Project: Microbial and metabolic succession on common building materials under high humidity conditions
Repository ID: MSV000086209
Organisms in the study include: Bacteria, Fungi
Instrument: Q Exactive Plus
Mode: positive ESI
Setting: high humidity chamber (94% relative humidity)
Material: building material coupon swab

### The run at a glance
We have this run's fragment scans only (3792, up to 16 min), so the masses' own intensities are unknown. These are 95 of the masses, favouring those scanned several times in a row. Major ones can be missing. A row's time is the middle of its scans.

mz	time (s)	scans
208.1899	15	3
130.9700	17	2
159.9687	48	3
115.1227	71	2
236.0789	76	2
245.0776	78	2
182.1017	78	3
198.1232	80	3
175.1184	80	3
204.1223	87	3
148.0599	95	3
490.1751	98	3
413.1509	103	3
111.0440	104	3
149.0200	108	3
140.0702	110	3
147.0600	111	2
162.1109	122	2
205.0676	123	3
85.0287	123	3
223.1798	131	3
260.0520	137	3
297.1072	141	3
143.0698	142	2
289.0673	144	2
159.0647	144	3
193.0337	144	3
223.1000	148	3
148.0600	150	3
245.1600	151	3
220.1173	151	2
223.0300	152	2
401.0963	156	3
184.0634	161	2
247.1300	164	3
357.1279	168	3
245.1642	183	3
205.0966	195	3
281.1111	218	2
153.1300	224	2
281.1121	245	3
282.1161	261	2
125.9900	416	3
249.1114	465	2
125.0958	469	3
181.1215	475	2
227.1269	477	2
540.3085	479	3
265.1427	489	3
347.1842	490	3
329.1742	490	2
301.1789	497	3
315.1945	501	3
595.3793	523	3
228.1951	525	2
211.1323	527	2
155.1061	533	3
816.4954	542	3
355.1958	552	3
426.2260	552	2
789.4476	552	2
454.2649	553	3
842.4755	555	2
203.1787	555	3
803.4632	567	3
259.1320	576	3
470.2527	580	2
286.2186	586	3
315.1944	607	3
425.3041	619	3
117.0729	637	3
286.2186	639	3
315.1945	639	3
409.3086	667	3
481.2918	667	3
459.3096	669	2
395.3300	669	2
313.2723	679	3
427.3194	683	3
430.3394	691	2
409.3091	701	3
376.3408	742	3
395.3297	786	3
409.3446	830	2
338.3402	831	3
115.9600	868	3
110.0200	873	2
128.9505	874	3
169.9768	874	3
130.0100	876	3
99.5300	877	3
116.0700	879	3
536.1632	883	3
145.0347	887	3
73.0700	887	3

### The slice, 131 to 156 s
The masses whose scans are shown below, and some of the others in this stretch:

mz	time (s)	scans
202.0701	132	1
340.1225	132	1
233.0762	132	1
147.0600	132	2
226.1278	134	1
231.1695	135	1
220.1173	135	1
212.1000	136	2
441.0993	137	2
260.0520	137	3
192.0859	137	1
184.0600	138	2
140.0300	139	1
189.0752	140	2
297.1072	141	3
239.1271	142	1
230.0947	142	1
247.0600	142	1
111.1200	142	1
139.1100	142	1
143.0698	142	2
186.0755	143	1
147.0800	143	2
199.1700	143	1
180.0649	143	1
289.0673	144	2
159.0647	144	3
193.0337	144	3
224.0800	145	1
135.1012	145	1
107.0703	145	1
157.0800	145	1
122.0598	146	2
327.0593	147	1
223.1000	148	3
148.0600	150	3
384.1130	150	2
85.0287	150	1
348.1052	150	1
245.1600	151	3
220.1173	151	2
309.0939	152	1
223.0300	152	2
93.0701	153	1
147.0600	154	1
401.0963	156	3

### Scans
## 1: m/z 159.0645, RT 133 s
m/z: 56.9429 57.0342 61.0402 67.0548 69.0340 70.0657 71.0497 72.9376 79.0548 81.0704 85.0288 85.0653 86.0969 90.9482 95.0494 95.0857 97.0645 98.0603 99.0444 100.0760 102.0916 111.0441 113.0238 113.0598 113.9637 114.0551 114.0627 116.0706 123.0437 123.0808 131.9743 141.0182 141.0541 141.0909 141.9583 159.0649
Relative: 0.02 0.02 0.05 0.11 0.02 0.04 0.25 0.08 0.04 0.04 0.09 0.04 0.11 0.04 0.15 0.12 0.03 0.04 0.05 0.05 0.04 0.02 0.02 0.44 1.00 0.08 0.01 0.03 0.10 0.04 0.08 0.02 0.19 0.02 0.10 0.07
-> Mass differences fit H2O to 141.0541, 2 H2O to 123.0437, CH2O2 to 113.0598, CH2O2 + H2O to 95.0494. Fragments with one fitting formula: 114.0551 C5H8NO2+, 113.0598 C6H9O2+, 99.0444 C5H7O2+, 95.0494 C6H7O+, 85.0288 C4H5O2+, 71.0497 C4H7O+, 67.0548 C5H7+.

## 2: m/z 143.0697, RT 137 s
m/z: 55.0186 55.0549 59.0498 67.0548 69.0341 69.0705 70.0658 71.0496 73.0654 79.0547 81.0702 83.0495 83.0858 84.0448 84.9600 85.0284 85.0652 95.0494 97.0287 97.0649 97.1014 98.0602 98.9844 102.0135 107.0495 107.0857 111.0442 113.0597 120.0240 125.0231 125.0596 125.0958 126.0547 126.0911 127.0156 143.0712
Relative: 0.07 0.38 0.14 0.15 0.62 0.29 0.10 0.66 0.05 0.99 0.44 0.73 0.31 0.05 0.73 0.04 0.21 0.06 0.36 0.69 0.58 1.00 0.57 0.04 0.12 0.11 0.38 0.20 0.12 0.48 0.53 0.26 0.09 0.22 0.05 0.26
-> Ion C7H11O3+, likely [M+H]+ of C7H10O3; structure open. Confidence 0.88.
Peak formulas, by exact mass:
- 55.0186: C3H3O+ (C4H8O2 lost)
- 55.0549: C4H7+ (C3H4O3 lost)
- 59.0498: C3H7O+ (C4H4O2 lost)
- 67.0548: C5H7+ (C2H4O3 lost)
- 69.0341: C4H5O+ (C3H6O2 lost)
- 69.0705: C5H9+ (C2H2O3 lost)
- 71.0496: C4H7O+ (C3H4O2 lost)
- 73.0654: C4H9O+ (C3H2O2 lost)
- 79.0547: C6H7+ (CH2O2 + H2O lost)
- 81.0702: C6H9+ (CH2O3 lost)
- 83.0495: C5H7O+ (C2H4O2 lost)
- 85.0652: C5H9O+ (C2H2O2 lost)
- 95.0494: C6H7O+ (CH4O2 lost)
- 97.0287: C5H5O2+ (C2H6O lost)
- 97.0649: C6H9O+ (CH2O2 lost)
- 107.0495: C7H7O+ (2 H2O lost)
- 111.0442: C6H7O2+ (CH4O lost)
- 113.0597: C6H9O2+ (CH2O lost)
- 125.0596: C7H9O2+ (H2O lost)
- 143.0712: precursor

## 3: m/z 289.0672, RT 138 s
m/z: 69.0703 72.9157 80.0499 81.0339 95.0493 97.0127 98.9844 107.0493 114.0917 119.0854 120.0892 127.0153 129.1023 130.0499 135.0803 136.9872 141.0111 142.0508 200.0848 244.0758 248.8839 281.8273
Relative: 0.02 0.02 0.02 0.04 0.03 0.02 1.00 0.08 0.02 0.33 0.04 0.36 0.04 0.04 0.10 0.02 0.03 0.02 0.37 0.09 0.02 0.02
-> Ion C8H18O9P+, likely [M+H]+ of C8H17O9P; structure open. Confidence 0.79.
Chance of each structure for C8H17O9P [M+H]+:
- ethyl (2,3,4,5,6-pentahydroxycyclohexyl) hydrogen phosphate, CCOP(=O)(O)OC1C(O)C(O)C(O)C(O)C1O (0.46)
- other (0.54)
Peak formulas, by exact mass:
- 98.9844: H4O4P+
- 107.0493: C7H7O+
- 127.0153: C2H8O4P+

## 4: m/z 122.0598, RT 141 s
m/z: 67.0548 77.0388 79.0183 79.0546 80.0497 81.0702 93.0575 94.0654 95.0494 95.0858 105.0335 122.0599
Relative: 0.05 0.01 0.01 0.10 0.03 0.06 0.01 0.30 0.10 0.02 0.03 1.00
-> Ion formula C7H8NO+; adduct and structure open. Confidence 1.00.
Peak formulas, by exact mass:
- 67.0548: C5H7+ (C2HNO lost)
- 77.0388: C6H5+ (CH3NO lost)
- 79.0546: C6H7+ (HNCO lost)
- 80.0497: C5H6N+ (C2H2O lost)
- 94.0654: C6H8N+ (CO lost)
- 95.0494: C6H7O+ (HCN lost)
- 105.0335: C7H5O+ (NH3 lost)
- 122.0599: precursor

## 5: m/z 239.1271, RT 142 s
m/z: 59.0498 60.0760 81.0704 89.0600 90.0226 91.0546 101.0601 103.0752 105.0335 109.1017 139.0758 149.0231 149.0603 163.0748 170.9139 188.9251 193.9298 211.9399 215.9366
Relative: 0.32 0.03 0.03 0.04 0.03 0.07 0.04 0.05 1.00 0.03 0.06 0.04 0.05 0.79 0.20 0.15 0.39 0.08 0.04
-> Ion C13H19O4+, likely [M+H]+ of C13H18O4; structure open. Confidence 0.95.
Chance of each structure for C13H18O4 [M+H]+:
- 2-[2-(2-methoxyethoxy)ethoxy]-1-phenylethanone, COCCOCCOCC(=O)c1ccccc1 (0.14)
- 1-(2-hydroxypropoxy)propan-2-yl benzoate, CC(O)COCC(C)OC(=O)c1ccccc1 (0.09)
- other (0.77)
Peak formulas, by exact mass:
- 59.0498: C3H7O+
- 89.0600: C4H9O2+
- 91.0546: C7H7+
- 103.0752: C5H11O2+
- 105.0335: C7H5O+
- 139.0758: C8H11O2+
- 149.0603: C9H9O2+ (C4H10O2 lost)
- 163.0748: C10H11O2+ (C3H8O2 lost)

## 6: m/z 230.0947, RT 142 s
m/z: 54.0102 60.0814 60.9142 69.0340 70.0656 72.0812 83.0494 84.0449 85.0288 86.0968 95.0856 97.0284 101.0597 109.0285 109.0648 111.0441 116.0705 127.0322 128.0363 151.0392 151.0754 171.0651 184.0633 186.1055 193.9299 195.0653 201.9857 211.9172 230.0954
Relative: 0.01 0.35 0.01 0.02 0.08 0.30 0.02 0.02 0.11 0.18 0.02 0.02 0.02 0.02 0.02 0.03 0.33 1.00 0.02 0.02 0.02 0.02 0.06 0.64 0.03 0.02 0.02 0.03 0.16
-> Ion formula C9H16N3O2S+; adduct and structure open. Confidence 1.00.
Peak formulas, by exact mass:
- 60.0814: C3H10N+
- 70.0656: C4H8N+
- 72.0812: C4H10N+
- 85.0288: C4H5O2+
- 86.0968: C5H12N+
- 116.0705: C5H10NO2+
- 127.0322: C5H7N2S+
- 186.1055: C8H16N3S+ (CO2 lost)
- 230.0954: precursor

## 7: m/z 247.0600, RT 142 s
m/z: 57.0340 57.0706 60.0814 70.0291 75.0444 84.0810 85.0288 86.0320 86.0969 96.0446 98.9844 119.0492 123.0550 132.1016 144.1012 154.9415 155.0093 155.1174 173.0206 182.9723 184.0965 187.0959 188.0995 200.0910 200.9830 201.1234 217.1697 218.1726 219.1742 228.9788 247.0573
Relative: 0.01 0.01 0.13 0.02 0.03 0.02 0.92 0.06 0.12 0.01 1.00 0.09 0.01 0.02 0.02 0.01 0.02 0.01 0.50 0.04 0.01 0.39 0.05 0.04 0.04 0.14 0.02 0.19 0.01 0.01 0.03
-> Fragments with one fitting formula: 86.0969 C5H12N+, 85.0288 C4H5O2+, 60.0814 C3H10N+.

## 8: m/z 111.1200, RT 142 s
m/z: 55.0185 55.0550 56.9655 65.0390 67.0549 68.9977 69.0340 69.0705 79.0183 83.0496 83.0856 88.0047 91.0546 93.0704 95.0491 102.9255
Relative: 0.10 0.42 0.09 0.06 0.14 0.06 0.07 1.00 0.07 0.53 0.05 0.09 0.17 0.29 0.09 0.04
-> Unassigned.

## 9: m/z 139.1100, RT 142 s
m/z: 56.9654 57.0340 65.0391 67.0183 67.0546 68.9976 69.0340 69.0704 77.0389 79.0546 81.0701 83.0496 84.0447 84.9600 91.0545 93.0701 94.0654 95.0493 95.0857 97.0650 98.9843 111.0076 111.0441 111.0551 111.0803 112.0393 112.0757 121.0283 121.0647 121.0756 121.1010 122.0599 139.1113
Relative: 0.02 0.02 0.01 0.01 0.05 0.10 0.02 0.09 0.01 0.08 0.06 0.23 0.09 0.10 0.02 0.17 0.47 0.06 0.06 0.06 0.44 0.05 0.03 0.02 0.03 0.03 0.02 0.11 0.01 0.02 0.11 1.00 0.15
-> Best ion formula, uncertain: C9H15O+. Some main peaks are unassigned, so the spectrum may be mixed.

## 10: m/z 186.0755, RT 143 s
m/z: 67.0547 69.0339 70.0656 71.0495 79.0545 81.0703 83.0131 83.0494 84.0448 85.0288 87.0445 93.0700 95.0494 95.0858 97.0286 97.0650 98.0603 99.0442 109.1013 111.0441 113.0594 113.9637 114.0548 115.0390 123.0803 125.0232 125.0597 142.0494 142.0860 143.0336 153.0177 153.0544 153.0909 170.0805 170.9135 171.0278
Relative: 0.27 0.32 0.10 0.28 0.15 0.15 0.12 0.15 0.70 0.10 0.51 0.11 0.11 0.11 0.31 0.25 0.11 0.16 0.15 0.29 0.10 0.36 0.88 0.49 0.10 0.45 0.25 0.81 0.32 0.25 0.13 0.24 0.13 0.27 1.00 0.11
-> Ion C8H12NO4+, likely [M+H]+ of C8H11NO4; structure open. Confidence 0.89.
Peak formulas, by exact mass:
- 67.0547: C5H7+
- 69.0339: C4H5O+
- 70.0656: C4H8N+
- 71.0495: C4H7O+
- 79.0545: C6H7+
- 81.0703: C6H9+
- 83.0131: C4H3O2+
- 83.0494: C5H7O+
- 84.0448: C4H6NO+
- 85.0288: C4H5O2+
- 87.0445: C4H7O2+ (C4H5NO2 lost)
- 93.0700: C7H9+ (CH3NO4 lost)
- 95.0494: C6H7O+ (C2H5NO3 lost)
- 95.0858: C7H11+ (CHNO4 lost)
- 97.0286: C5H5O2+ (C3H7NO2 lost)
- 97.0650: C6H9O+ (C2H3NO3 lost)
- 98.0603: C5H8NO+ (C3H4O3 lost)
- 99.0442: C5H7O2+ (C3H5NO2 lost)
- 111.0441: C6H7O2+ (C2H5NO2 lost)
- 113.0594: C6H9O2+ (C2H3NO2 lost)
- 114.0548: C5H8NO2+ (C3H4O2 lost)
- 115.0390: C5H7O3+ (C3H5NO lost)
- 125.0232: C6H5O3+ (C2H7NO lost)
- 125.0597: C7H9O2+ (CH3NO2 lost)
- 142.0494: C6H8NO3+ (C2H4O lost)
- 142.0860: C7H12NO2+ (CO2 lost)
- 143.0336: C6H7O4+ (C2H5N lost)

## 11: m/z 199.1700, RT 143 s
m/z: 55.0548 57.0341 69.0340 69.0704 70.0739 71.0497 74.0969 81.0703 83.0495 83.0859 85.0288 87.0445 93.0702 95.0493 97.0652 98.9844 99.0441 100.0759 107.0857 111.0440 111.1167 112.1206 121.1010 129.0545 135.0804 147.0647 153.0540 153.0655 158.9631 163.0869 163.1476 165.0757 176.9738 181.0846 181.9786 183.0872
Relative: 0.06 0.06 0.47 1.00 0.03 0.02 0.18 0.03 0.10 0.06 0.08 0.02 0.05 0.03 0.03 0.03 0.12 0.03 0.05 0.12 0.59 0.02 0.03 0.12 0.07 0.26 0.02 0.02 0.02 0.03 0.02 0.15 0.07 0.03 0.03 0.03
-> Ion formula C12H23O2+; adduct and structure open. Confidence 0.91.
Peak formulas, by exact mass:
- 55.0548: C4H7+
- 57.0341: C3H5O+
- 69.0340: C4H5O+
- 69.0704: C5H9+
- 83.0495: C5H7O+
- 83.0859: C6H11+
- 85.0288: C4H5O2+
- 93.0702: C7H9+
- 99.0441: C5H7O2+
- 107.0857: C8H11+
- 111.1167: C8H15+ (C4H8O2 lost)

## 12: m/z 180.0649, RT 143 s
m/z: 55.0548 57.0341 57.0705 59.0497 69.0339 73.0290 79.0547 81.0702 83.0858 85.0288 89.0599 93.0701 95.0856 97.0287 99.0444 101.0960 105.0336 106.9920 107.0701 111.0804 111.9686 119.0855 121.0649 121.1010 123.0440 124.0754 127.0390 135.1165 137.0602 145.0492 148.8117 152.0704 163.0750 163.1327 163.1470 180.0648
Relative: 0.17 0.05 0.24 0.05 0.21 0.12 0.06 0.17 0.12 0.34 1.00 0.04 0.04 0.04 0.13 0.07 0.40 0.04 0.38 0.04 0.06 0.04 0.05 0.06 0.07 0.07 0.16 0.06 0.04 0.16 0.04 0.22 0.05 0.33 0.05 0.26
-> Mass differences fit CO to 152.0704, C2H5NO2 to 105.0336. Fragments with one fitting formula: 152.0704 C8H10NO2+, 127.0390 C6H7O3+, 124.0754 C7H10NO+, 123.0440 C7H7O2+, 121.0649 C8H9O+, 101.0960 C6H13O+, 99.0444 C5H7O2+, 89.0599 C4H9O2+, 85.0288 C4H5O2+, 83.0858 C6H11+, 81.0702 C6H9+, 79.0547 C6H7+, 73.0290 C3H5O2+, 69.0339 C4H5O+, 59.0497 C3H7O+, 57.0705 C4H9+, 57.0341 C3H5O+, 55.0548 C4H7+.

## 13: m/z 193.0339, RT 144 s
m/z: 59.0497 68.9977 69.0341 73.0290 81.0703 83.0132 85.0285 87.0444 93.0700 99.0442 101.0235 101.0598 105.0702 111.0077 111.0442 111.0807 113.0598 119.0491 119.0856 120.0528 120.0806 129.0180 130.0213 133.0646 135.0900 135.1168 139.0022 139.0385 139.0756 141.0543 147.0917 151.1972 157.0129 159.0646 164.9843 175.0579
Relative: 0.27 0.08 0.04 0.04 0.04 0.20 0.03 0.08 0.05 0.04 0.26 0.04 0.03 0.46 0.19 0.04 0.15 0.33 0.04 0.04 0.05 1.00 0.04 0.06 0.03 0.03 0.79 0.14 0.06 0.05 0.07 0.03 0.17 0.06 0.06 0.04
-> Ion C6H9O7+, likely [M+H]+ of C6H8O7; structure open. Confidence 0.96.
Chance of each structure for C6H8O7 [M+H]+:
- Citric acid, O=C(O)CC(O)(CC(=O)O)C(=O)O (0.42)
- 2,3,4,5-tetrahydroxy-6-oxohex-2-enoic acid, O=CC(O)C(O)C(O)=C(O)C(=O)O (0.17)
- 2-[(3R)-3,5,5-trihydroxy-2-oxooxolan-3-yl]acetic acid, O=C(O)CC1(O)CC(O)(O)OC1=O (0.05)
- 3,5,6-trihydroxy-4-oxooxane-2-carboxylic acid, O=C1C(O)C(O)OC(C(=O)O)C1O (0.05)
- other (0.31)
Peak formulas, by exact mass:
- 59.0497: C3H7O+
- 68.9977: C3HO2+
- 83.0132: C4H3O2+
- 87.0444: C4H7O2+
- 101.0235: C4H5O3+ (C2H4O4 lost)
- 111.0077: C5H3O3+
- 129.0180: C5H5O4+ (CH2O2 + H2O lost)
- 157.0129: C6H5O5+ (2 H2O lost)

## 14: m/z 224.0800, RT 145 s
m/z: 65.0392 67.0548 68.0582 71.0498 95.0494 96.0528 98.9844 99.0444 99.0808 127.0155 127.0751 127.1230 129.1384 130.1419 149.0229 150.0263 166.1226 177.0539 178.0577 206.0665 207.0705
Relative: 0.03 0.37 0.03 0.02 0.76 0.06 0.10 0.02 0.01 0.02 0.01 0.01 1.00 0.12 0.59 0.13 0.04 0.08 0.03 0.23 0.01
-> Fragments with one fitting formula: 95.0494 C6H7O+, 67.0548 C5H7+.

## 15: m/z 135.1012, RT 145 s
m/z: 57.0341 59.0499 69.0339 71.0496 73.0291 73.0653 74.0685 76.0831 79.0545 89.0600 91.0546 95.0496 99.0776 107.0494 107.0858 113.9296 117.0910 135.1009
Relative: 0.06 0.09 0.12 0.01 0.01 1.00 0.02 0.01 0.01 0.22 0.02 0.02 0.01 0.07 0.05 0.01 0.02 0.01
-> [M+H]+ of C6H14O3, probably 2-(2-Ethoxyethoxy)ethanol, CCOCCOCCO. Confidence 0.77. Class: Organooxygen compounds.
Chance of each structure for C6H14O3 [M+H]+:
- 2-(2-Ethoxyethoxy)ethanol, CCOCCOCCO (0.77)
- other (0.23)
Peak formulas, by exact mass:
- 57.0341: C3H5O+
- 59.0499: C3H7O+ (C3H8O2 lost)
- 69.0339: C4H5O+
- 73.0653: C4H9O+ (C2H6O2 lost)
- 89.0600: C4H9O2+ (C2H6O lost)
- 135.1009: precursor

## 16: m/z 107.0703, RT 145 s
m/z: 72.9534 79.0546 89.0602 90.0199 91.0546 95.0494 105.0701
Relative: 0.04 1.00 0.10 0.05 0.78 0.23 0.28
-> Ion formula C4H11O3+; adduct and structure open. A better scan would help confirm this. Some main peaks are unassigned, so the spectrum may be mixed.

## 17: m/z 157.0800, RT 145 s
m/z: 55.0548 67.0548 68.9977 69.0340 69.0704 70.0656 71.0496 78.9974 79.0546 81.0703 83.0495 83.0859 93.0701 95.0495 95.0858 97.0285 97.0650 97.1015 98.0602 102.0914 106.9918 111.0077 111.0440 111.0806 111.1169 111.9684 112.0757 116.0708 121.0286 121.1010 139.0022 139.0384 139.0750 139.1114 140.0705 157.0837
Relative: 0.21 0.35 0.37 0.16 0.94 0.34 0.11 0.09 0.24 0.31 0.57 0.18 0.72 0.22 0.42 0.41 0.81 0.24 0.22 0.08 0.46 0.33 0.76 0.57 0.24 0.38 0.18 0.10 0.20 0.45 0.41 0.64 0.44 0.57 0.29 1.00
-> Fragments with one fitting formula: 97.1015 C7H13+, 95.0858 C7H11+, 93.0701 C7H9+, 83.0859 C6H11+, 81.0703 C6H9+, 79.0546 C6H7+, 70.0656 C4H8N+, 69.0704 C5H9+, 67.0548 C5H7+, 55.0548 C4H7+.

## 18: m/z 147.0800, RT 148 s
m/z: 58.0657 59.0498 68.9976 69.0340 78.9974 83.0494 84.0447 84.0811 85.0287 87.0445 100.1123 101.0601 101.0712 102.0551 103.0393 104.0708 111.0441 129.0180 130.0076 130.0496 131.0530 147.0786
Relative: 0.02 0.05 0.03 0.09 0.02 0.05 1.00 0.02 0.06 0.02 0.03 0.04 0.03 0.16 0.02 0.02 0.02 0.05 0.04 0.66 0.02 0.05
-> Fragments with one fitting formula: 69.0340 C4H5O+.

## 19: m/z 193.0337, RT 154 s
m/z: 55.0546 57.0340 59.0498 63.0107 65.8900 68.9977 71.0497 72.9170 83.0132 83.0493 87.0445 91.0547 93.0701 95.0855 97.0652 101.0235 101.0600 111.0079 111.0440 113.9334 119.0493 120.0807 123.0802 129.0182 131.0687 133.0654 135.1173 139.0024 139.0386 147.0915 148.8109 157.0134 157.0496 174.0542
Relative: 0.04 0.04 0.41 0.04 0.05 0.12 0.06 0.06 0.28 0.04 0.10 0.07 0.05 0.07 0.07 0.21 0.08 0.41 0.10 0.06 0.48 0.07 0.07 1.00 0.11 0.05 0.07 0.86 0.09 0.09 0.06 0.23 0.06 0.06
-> Ion C6H9O7+, likely [M+H]+ of C6H8O7; structure open. Confidence 0.96.
Chance of each structure for C6H8O7 [M+H]+:
- Citric acid, O=C(O)CC(O)(CC(=O)O)C(=O)O (0.42)
- 2,3,4,5-tetrahydroxy-6-oxohex-2-enoic acid, O=CC(O)C(O)C(O)=C(O)C(=O)O (0.17)
- 2-[(3R)-3,5,5-trihydroxy-2-oxooxolan-3-yl]acetic acid, O=C(O)CC1(O)CC(O)(O)OC1=O (0.05)
- 3,5,6-trihydroxy-4-oxooxane-2-carboxylic acid, O=C1C(O)C(O)OC(C(=O)O)C1O (0.05)
- other (0.31)
Peak formulas, by exact mass:
- 59.0498: C3H7O+
- 68.9977: C3HO2+
- 71.0497: C4H7O+
- 83.0132: C4H3O2+
- 87.0445: C4H7O2+
- 101.0235: C4H5O3+ (C2H4O4 lost)
- 111.0079: C5H3O3+
- 129.0182: C5H5O4+ (CH2O2 + H2O lost)
- 157.0134: C6H5O5+ (2 H2O lost)

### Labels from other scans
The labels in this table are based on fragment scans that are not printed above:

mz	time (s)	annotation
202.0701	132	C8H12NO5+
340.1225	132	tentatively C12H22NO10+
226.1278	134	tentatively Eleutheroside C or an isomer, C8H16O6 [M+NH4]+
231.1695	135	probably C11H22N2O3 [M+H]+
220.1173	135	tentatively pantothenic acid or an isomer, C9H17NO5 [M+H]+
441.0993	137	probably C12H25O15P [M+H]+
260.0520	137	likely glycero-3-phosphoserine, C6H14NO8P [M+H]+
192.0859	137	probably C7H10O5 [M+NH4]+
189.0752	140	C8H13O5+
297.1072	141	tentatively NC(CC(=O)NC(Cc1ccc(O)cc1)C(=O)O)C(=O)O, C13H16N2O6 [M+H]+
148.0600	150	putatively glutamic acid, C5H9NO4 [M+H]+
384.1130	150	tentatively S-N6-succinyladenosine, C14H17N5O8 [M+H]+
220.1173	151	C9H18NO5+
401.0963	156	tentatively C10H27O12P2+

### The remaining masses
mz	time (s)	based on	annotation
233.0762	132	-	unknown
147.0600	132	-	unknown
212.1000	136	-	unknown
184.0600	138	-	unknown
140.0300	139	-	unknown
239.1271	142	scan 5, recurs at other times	probably C13H18O4 [M+H]+ (perhaps background, or a peak's tail)
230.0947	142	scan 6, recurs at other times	C9H16N3O2S+ (perhaps background, or a peak's tail)
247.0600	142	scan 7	unknown
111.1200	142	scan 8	unknown
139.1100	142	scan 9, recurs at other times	tentatively C9H15O+ (the spectrum may be mixed) (perhaps background, or a peak's tail)
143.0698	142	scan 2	probably C7H10O3 [M+H]+
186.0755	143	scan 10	probably C8H11NO4 [M+H]+
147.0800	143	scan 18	unknown
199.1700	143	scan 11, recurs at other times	C12H23O2+ (perhaps background, or a peak's tail)
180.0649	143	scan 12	unknown
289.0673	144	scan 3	probably C8H17O9P [M+H]+
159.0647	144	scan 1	unknown
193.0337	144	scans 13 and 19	probably C6H8O7 [M+H]+
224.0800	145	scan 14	unknown
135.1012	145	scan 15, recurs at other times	likely 2-(2-Ethoxyethoxy)ethanol, C6H14O3 [M+H]+, usually a lab contaminant (perhaps background, or a peak's tail)
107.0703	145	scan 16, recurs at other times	probably C4H11O3+ (the spectrum may be mixed) (perhaps background, or a peak's tail)
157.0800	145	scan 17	unknown
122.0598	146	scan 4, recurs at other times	C7H8NO+ (perhaps background, or a peak's tail)
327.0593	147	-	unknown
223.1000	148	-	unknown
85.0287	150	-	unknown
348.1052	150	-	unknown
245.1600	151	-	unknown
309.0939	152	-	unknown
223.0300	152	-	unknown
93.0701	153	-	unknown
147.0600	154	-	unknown